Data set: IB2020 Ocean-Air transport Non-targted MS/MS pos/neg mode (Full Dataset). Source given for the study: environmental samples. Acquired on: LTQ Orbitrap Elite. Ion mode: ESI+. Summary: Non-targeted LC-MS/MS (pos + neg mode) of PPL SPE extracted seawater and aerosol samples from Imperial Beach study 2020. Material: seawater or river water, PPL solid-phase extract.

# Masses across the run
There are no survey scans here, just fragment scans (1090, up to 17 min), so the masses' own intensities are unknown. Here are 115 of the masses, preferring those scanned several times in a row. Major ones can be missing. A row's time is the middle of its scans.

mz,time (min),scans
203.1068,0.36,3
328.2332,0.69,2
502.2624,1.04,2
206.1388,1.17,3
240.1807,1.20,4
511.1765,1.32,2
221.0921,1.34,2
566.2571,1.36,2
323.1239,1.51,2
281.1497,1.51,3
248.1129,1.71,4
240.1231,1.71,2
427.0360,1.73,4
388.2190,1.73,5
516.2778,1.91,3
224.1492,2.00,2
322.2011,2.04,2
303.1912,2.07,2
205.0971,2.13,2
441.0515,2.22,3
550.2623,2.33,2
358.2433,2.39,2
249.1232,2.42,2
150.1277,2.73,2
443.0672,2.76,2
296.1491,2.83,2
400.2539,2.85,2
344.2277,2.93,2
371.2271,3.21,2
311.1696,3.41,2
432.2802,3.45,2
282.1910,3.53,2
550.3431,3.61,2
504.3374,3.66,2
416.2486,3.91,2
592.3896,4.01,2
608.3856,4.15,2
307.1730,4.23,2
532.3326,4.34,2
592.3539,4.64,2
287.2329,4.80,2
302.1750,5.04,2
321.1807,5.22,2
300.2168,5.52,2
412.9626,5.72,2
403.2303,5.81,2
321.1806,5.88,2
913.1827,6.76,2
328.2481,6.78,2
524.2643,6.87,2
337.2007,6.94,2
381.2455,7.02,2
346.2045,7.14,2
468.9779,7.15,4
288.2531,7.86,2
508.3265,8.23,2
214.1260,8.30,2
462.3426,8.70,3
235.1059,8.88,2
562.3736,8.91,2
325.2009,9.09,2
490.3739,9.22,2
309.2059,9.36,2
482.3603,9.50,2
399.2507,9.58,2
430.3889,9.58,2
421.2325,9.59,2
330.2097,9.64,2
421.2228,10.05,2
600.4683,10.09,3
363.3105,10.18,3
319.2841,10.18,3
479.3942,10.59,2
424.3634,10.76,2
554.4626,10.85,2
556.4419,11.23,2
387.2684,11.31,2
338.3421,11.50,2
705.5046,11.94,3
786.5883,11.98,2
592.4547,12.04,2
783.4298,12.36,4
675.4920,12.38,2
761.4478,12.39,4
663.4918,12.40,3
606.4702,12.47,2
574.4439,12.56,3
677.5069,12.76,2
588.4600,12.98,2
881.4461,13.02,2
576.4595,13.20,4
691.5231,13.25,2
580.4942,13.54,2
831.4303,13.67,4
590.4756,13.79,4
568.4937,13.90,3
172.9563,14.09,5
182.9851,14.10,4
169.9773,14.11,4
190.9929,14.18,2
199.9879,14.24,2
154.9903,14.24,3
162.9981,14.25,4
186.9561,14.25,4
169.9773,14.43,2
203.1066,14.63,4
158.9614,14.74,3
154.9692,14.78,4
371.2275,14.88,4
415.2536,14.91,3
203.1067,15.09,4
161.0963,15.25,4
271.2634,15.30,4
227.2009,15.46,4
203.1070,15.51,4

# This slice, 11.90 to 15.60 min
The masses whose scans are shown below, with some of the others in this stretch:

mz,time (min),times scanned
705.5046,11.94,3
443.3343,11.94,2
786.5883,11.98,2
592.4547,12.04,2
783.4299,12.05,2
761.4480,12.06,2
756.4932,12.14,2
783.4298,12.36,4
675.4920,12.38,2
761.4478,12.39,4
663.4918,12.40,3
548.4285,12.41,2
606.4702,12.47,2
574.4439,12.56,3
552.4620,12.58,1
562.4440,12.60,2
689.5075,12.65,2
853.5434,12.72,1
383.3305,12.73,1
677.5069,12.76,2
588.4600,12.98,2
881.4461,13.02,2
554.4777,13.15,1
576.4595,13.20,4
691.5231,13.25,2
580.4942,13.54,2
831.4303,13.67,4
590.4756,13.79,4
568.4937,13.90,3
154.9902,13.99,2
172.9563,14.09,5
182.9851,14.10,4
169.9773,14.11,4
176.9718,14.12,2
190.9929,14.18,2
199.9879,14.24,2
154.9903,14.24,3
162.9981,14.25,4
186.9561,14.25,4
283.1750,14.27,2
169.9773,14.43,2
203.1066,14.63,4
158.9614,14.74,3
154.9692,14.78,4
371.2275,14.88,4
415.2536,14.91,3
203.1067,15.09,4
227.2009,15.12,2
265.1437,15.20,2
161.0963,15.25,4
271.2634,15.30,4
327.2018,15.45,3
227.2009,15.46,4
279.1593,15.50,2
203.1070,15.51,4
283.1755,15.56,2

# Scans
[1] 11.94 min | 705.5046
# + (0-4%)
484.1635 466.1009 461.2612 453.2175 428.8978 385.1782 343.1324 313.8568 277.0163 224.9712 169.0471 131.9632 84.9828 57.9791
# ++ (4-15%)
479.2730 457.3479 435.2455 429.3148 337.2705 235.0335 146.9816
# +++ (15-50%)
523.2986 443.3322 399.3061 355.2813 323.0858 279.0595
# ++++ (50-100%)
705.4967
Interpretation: Formula candidates: C36H75NaO9P+ 0.29. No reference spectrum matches.

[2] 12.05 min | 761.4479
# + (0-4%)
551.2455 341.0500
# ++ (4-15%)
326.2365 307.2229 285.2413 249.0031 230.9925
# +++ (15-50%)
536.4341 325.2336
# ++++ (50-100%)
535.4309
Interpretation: A weak lead: SQDG 28:0, C37H70O12S, [M+Na]+.
Peak assignments: 230.9925 = C6H8NaO6S+; 249.0031 = C6H10NaO7S+; 285.2413 = C17H33O3+; 307.2229 = C17H32NaO3+; 325.2336 = C17H34NaO4+; 535.4309 = C31H60NaO5+

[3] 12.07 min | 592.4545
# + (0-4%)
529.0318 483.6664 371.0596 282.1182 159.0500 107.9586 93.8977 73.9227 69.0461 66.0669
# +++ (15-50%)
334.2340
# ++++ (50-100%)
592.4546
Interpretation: Likely formula C33H63NO6 ([M+Na]+, ion C33H63NNaO6+). Class: Carboxylic acids and derivatives. A better scan would help confirm this.
Peak assignments: 334.2340 = C18H33NNaO3+; 592.4546 = precursor
Candidates for C33H63NO6 [M+Na]+, with the chance of each: CC(C)CCCCCCCCCCC(CC(=O)NCC(=O)O)OC(=O)CC(O)CCCCCCCCCC(C)C (in silico) (0.10); COC(=O)CNC(=O)CC(CCCCCCCCCC(C)C)OC(=O)CC(O)CCCCCCCCCC(C)C (in silico) (0.04); not listed (0.86)

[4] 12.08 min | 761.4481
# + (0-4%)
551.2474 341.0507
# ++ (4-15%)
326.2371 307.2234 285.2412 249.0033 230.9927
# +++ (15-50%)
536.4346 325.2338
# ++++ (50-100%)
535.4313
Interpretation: A weak lead: SQDG 28:0, C37H70O12S, [M+Na]+.
Peak assignments: 230.9927 = C6H8NaO6S+; 249.0033 = C6H10NaO7S+; 285.2412 = C17H33O3+; 307.2234 = C17H32NaO3+; 325.2338 = C17H34NaO4+; 535.4313 = C31H60NaO5+

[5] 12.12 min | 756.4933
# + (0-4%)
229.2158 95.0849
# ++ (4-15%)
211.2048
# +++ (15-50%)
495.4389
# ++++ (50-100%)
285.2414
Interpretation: Elutes with scan 2, and the two masses fit one molecule, C37H70O12S, as [M+Na]+ there and [M+NH4]+ here. Level 3: SQDG 14:0_14:0 | C37H70O12S | [M+NH4]+.
Peak assignments: 211.2048 = C14H27O+; 285.2414 = C17H33O3+; 495.4389 = C31H59O4+

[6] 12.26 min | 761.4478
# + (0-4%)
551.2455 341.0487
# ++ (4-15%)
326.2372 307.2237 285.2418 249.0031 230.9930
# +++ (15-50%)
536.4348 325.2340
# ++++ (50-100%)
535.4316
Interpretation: A weak lead: SQDG 28:0, C37H70O12S, [M+Na]+.
Peak assignments: 230.9930 = C6H8NaO6S+; 249.0031 = C6H10NaO7S+; 285.2418 = C17H33O3+; 307.2237 = C17H32NaO3+; 325.2340 = C17H34NaO4+

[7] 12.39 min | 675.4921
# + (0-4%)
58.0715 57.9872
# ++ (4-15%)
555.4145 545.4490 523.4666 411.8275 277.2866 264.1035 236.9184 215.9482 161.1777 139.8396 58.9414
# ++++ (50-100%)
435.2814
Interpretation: Ion formula probably C37H68N2NaO7+.
Peak assignments: 264.1035 = C8H19NNaO7+; 435.2814 = C22H40N2NaO5+; 523.4666 = C31H64NaO4+; 545.4490 = C30H61N2O6+; 555.4145 = C34H55N2O4+
Candidates for C37H68N2O7 [M+Na]+, with the chance of each: CC(C)CCCCCCCC=CCCC(=O)OC(CCCCCCCCCCCC(C)C)CC(=O)NCC(=O)NC(CO)C(=O)O (0.34); not listed (0.66)

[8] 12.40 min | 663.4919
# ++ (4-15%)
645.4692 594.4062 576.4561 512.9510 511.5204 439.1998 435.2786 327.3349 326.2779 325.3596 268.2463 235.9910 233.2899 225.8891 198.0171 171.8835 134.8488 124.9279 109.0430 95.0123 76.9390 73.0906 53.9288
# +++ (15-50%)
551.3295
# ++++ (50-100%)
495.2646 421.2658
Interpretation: Ion formula probably C36H68N2NaO7+.

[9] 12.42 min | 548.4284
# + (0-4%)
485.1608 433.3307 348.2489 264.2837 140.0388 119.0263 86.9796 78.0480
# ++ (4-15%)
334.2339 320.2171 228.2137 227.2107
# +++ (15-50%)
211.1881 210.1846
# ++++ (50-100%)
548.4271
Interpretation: Likely formula C31H59NO5 ([M+Na]+, ion C31H59NNaO5+). Class: Carboxylic acids and derivatives.
Peak assignments: 210.1846 = C13H24NO+; 320.2171 = C17H31NNaO3+; 334.2339 = C18H33NNaO3+; 348.2489 = C19H35NNaO3+; 548.4271 = precursor
Candidates for C31H59NO5 [M+Na]+, with the chance of each: 2-(8-tetradecanoyloxypentadecanoylamino)acetic acid, CCCCCCCCCCCCCC(=O)OC(CCCCCCC)CCCCCCC(=O)NCC(=O)O (0.10); 2-(8-tridecanoyloxyhexadecanoylamino)acetic acid, CCCCCCCCCCCCC(=O)OC(CCCCCCCC)CCCCCCC(=O)NCC(=O)O (0.08); CCCCCCCCCCCCCC(CC(=O)NCC(=O)O)OC(=O)CCCCCCCCCCCC (in silico) (0.07); not listed (0.75)

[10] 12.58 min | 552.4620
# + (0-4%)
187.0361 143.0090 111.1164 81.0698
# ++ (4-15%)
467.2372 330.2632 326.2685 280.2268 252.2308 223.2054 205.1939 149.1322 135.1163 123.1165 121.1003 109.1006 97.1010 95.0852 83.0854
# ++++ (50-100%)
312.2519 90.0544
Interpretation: Ion formula C33H62NO5+; adduct and structure open. Class: Carboxylic acids and derivatives.
Peak assignments: 83.0854 = C6H11+; 90.0544 = C3H8NO2+; 95.0852 = C7H11+; 97.1010 = C7H13+; 109.1006 = C8H13+; 121.1003 = C9H13+; 123.1165 = C9H15+; 135.1163 = C10H15+; 149.1322 = C11H17+; 205.1939 = C15H25+; 223.2054 = C15H27O+; 252.2308 = C16H30NO+; 280.2268 = C17H30NO2+; 312.2519 = C18H34NO3+; 326.2685 = C19H36NO3+; 330.2632 = C18H36NO4+

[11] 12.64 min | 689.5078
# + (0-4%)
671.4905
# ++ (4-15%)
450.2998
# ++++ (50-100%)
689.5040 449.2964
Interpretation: Likely formula C38H70N2O7 ([M+Na]+, ion C38H70N2NaO7+).
Peak assignments: 449.2964 = C23H42N2NaO5+; 689.5040 = precursor

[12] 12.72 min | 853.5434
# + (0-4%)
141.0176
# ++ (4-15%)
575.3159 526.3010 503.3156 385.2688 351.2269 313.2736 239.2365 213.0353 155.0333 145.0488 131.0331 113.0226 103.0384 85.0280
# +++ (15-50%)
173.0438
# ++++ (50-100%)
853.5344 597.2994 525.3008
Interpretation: Fragments with one fitting formula: 173.0438 C7H9O5+, 155.0333 C7H7O4+, 113.0226 C5H5O3+, 103.0384 C4H7O3+, 85.0280 C4H5O2+. No confident formula. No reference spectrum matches.

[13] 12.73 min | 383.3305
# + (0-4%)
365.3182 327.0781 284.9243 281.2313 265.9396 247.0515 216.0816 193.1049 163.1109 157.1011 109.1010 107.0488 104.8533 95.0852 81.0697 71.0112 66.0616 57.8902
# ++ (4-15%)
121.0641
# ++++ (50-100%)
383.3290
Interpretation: Ion formula probably C27H43O+.
Peak assignments: 81.0697 = C6H9+; 95.0852 = C7H11+; 107.0488 = C7H7O+; 109.1010 = C8H13+; 121.0641 = C8H9O+; 157.1011 = C12H13+; 163.1109 = C11H15O+; 365.3182 = C27H41+; 383.3290 = precursor
Candidates for C27H42O [M+H]+, with the chance of each: CC(C)CCCC(C)C1CCC2C3CCC4=CC=CC(=O)C4(C)C3CCC12C (0.10); CC(C)CCCC(C)C1CCC2C3CCC4=CC(=O)C=CC4(C)C3CCC12C (0.09); CC(C)CCCC(C)C1CCC2C3CC=C4C(=O)C=CCC4(C)C3CCC12C (0.05); not listed (0.76)

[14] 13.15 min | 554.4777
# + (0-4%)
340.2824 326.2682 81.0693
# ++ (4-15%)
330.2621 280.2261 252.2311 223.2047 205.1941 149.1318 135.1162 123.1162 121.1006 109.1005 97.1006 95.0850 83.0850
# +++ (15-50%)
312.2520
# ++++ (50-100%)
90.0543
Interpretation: Ion formula C33H64NO5+; adduct and structure open. Class: Carboxylic acids and derivatives.
Peak assignments: 83.0850 = C6H11+; 90.0543 = C3H8NO2+; 95.0850 = C7H11+; 97.1006 = C7H13+; 109.1005 = C8H13+; 121.1006 = C9H13+; 123.1162 = C9H15+; 135.1162 = C10H15+; 149.1318 = C11H17+; 205.1941 = C15H25+; 223.2047 = C15H27O+; 252.2311 = C16H30NO+; 280.2261 = C17H30NO2+; 312.2520 = C18H34NO3+; 330.2621 = C18H36NO4+

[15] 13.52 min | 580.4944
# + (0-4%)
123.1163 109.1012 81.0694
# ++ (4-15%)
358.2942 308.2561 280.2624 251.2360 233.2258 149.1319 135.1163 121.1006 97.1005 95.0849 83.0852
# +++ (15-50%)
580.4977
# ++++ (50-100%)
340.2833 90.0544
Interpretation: Likely formula C35H65NO5 ([M+H]+, ion C35H66NO5+). Class: Carboxylic acids and derivatives.
Peak assignments: 83.0852 = C6H11+; 90.0544 = C3H8NO2+; 95.0849 = C7H11+; 97.1005 = C7H13+; 121.1006 = C9H13+; 135.1163 = C10H15+; 149.1319 = C11H17+; 233.2258 = C17H29+; 251.2360 = C17H31O+; 280.2624 = C18H34NO+; 308.2561 = C19H34NO2+; 340.2833 = C20H38NO3+; 358.2942 = C20H40NO4+; 580.4977 = precursor
Candidates for C35H65NO5 [M+H]+, with the chance of each: COC(=O)CNC(=O)CC(CCCCCCCCCCCC(C)C)OC(=O)CCC=CCCCCCCCC(C)C (0.46); not listed (0.54)

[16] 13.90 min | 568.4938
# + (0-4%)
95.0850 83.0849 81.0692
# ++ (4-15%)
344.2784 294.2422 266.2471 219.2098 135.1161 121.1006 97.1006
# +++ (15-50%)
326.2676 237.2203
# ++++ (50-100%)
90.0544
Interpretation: Ion formula C34H66NO5+; adduct and structure open.
Peak assignments: 90.0544 = C3H8NO2+; 97.1006 = C7H13+; 121.1006 = C9H13+; 135.1161 = C10H15+; 219.2098 = C16H27+; 237.2203 = C16H29O+; 266.2471 = C17H32NO+; 294.2422 = C18H32NO2+; 326.2676 = C19H36NO3+; 344.2784 = C19H38NO4+

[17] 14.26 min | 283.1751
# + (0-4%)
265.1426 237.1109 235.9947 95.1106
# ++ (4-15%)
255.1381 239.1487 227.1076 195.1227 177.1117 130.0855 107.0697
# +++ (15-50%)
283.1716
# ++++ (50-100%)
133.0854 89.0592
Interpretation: [M+H]+ of C12H26O7; best candidate, uncertain: Hexaethylene glycol, OCCOCCOCCOCCOCCOCCO.
Peak assignments: 89.0592 = C4H9O2+; 107.0697 = C4H11O3+; 133.0854 = C6H13O3+; 177.1117 = C8H17O4+; 195.1227 = C8H19O5+; 239.1487 = C10H23O6+; 283.1716 = precursor
Candidates for C12H26O7 [M+H]+, with the chance of each: Hexaethylene glycol, OCCOCCOCCOCCOCCOCCO (0.68); not listed (0.32)

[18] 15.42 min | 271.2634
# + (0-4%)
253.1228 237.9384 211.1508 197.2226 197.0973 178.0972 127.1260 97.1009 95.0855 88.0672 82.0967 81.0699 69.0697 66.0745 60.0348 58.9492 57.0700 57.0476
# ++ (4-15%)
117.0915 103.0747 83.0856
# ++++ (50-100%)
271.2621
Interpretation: Likely formula C17H34O2 ([M+H]+, ion C17H35O2+).
Peak assignments: 57.0700 = C4H9+; 69.0697 = C5H9+; 81.0699 = C6H9+; 83.0856 = C6H11+; 95.0855 = C7H11+; 97.1009 = C7H13+; 103.0747 = C5H11O2+; 117.0915 = C6H13O2+; 271.2621 = precursor
Candidates for C17H34O2 [M+H]+, with the chance of each: Methyl hexadecanoate, CCCCCCCCCCCCCCCC(=O)OC (0.19); Ethyl pentadecanoate, CCCCCCCCCCCCCCC(=O)OCC (0.03); not listed (0.78)

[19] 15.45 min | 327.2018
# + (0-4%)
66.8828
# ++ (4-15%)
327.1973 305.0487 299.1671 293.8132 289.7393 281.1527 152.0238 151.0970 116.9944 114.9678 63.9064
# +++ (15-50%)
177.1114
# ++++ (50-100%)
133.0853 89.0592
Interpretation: Likely heptaethylene glycol, OCCOCCOCCOCCOCCOCCOCCO (C14H30O8, [M+H]+). Class: Organooxygen compounds. A better scan would help confirm this.
Peak assignments: 89.0592 = C4H9O2+ (piece *CCOCCO); 133.0853 = C6H13O3+ (piece *CCOCCOCCO); 177.1114 = C8H17O4+ (piece *CCOCCOCCOCCO); 327.1973 = precursor
Candidates for C14H30O8 [M+H]+, with the chance of each: heptaethylene glycol, OCCOCCOCCOCCOCCOCCOCCO (0.85); not listed (0.15)

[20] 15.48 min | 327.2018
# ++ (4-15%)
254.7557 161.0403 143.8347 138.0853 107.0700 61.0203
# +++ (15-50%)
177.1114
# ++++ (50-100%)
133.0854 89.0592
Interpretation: [M+H]+ of C14H30O8; best candidate, uncertain: heptaethylene glycol, OCCOCCOCCOCCOCCOCCOCCO. Class: Organooxygen compounds.
Peak assignments: 89.0592 = C4H9O2+; 107.0700 = C4H11O3+; 133.0854 = C6H13O3+; 177.1114 = C8H17O4+
Candidates for C14H30O8 [M+H]+, with the chance of each: heptaethylene glycol, OCCOCCOCCOCCOCCOCCOCCO (0.55); not listed (0.45)

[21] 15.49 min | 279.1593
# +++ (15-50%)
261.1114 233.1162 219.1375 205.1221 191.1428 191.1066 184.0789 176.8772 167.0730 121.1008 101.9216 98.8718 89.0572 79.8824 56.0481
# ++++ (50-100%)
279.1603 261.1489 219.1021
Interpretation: Ion formula probably C16H23O4+.

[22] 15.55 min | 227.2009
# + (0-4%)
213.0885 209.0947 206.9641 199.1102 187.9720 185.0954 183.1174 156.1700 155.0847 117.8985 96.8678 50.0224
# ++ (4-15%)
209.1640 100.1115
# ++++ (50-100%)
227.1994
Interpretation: No confident formula. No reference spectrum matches.

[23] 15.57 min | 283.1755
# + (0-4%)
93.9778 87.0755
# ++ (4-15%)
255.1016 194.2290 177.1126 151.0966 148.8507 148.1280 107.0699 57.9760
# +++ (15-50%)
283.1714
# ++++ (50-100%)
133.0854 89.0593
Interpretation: Likely Hexaethylene glycol, OCCOCCOCCOCCOCCOCCO or a close isomer (C12H26O7, [M+H]+).
Peak assignments: 89.0593 = C4H9O2+; 107.0699 = C4H11O3+; 133.0854 = C6H13O3+; 151.0966 = C6H15O4+; 283.1714 = precursor
Candidates for C12H26O7 [M+H]+, with the chance of each: Hexaethylene glycol, OCCOCCOCCOCCOCCOCCO (0.41); not listed (0.59)

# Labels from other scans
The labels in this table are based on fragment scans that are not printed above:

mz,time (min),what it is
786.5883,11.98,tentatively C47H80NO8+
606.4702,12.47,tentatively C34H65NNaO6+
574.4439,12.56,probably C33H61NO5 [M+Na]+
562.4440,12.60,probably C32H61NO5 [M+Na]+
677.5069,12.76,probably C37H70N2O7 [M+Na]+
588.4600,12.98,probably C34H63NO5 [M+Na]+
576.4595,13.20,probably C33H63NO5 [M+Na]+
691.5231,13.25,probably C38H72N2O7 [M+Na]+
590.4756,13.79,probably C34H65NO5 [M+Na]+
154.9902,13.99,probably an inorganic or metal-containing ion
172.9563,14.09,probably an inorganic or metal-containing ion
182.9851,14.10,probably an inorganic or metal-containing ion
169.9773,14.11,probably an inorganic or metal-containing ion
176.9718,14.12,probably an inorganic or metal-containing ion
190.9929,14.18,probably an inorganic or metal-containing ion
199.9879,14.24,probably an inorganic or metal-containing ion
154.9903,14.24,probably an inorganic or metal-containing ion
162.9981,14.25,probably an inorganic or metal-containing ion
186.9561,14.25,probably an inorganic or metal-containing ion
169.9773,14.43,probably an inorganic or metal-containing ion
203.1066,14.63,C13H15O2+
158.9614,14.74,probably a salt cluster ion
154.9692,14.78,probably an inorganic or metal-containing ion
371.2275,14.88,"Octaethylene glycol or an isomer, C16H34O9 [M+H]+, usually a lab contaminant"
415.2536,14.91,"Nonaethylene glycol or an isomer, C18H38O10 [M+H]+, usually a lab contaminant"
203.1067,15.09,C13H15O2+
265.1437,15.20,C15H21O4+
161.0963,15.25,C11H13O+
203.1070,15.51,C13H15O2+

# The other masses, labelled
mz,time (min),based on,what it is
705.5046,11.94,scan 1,not assigned
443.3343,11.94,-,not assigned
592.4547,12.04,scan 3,probably C33H63NO6 [M+Na]+
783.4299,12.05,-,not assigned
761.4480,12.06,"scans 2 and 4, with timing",probably [M+Na]+ of the molecule that gives 756.4932 (SQDG 14:0_14:0)
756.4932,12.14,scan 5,"SQDG 14:0_14:0, C37H70O12S [M+NH4]+"
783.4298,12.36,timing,probably [M+2Na-H]+ of the molecule that gives 761.4478 (tentatively SQDG 28:0)
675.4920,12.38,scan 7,tentatively C37H68N2NaO7+
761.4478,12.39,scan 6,"tentatively SQDG 28:0, C37H70O12S [M+Na]+"
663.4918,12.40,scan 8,tentatively C36H68N2NaO7+
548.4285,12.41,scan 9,probably C31H59NO5 [M+Na]+
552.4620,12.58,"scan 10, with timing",probably [M+H]+ of the molecule that gives 574.4439 (C33H61NO5)
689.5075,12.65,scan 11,probably C38H70N2O7 [M+Na]+
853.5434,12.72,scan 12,not assigned
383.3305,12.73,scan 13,tentatively C27H43O+
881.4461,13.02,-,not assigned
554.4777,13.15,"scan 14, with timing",probably [M+H]+ of the molecule that gives 576.4595 (C33H63NO5)
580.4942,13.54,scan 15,probably C35H65NO5 [M+H]+
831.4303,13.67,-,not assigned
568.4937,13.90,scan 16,C34H66NO5+
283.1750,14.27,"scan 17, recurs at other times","tentatively Hexaethylene glycol, C12H26O7 [M+H]+, usually a lab contaminant (perhaps background, or a peak's tail)"
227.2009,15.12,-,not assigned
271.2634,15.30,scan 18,probably C17H34O2 [M+H]+
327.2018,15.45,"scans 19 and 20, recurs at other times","likely heptaethylene glycol, C14H30O8 [M+H]+, usually a lab contaminant (perhaps background, or a peak's tail)"
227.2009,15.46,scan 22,not assigned
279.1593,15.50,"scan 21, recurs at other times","tentatively C16H23O4+ (perhaps background, or a peak's tail)"
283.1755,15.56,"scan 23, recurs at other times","likely Hexaethylene glycol or an isomer, C12H26O7 [M+H]+, usually a lab contaminant (perhaps background, or a peak's tail)"

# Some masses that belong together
- At 12.14 min, 2 masses probably come from one molecule, SQDG 14:0_14:0 (C37H70O12S): 756.4932 [M+NH4]+ and 761.4480 [M+Na]+.
- At 12.39 min, 2 masses probably come from one molecule, tentatively SQDG 28:0 (C37H70O12S): 761.4478 [M+Na]+ and 783.4298 [M+2Na-H]+.
- At 12.56 min, 2 masses probably come from one molecule, C33H61NO5: 574.4439 [M+Na]+ and 552.4620 [M+H]+.
- At 13.20 min, 2 masses probably come from one molecule, C33H63NO5: 576.4595 [M+Na]+ and 554.4777 [M+H]+.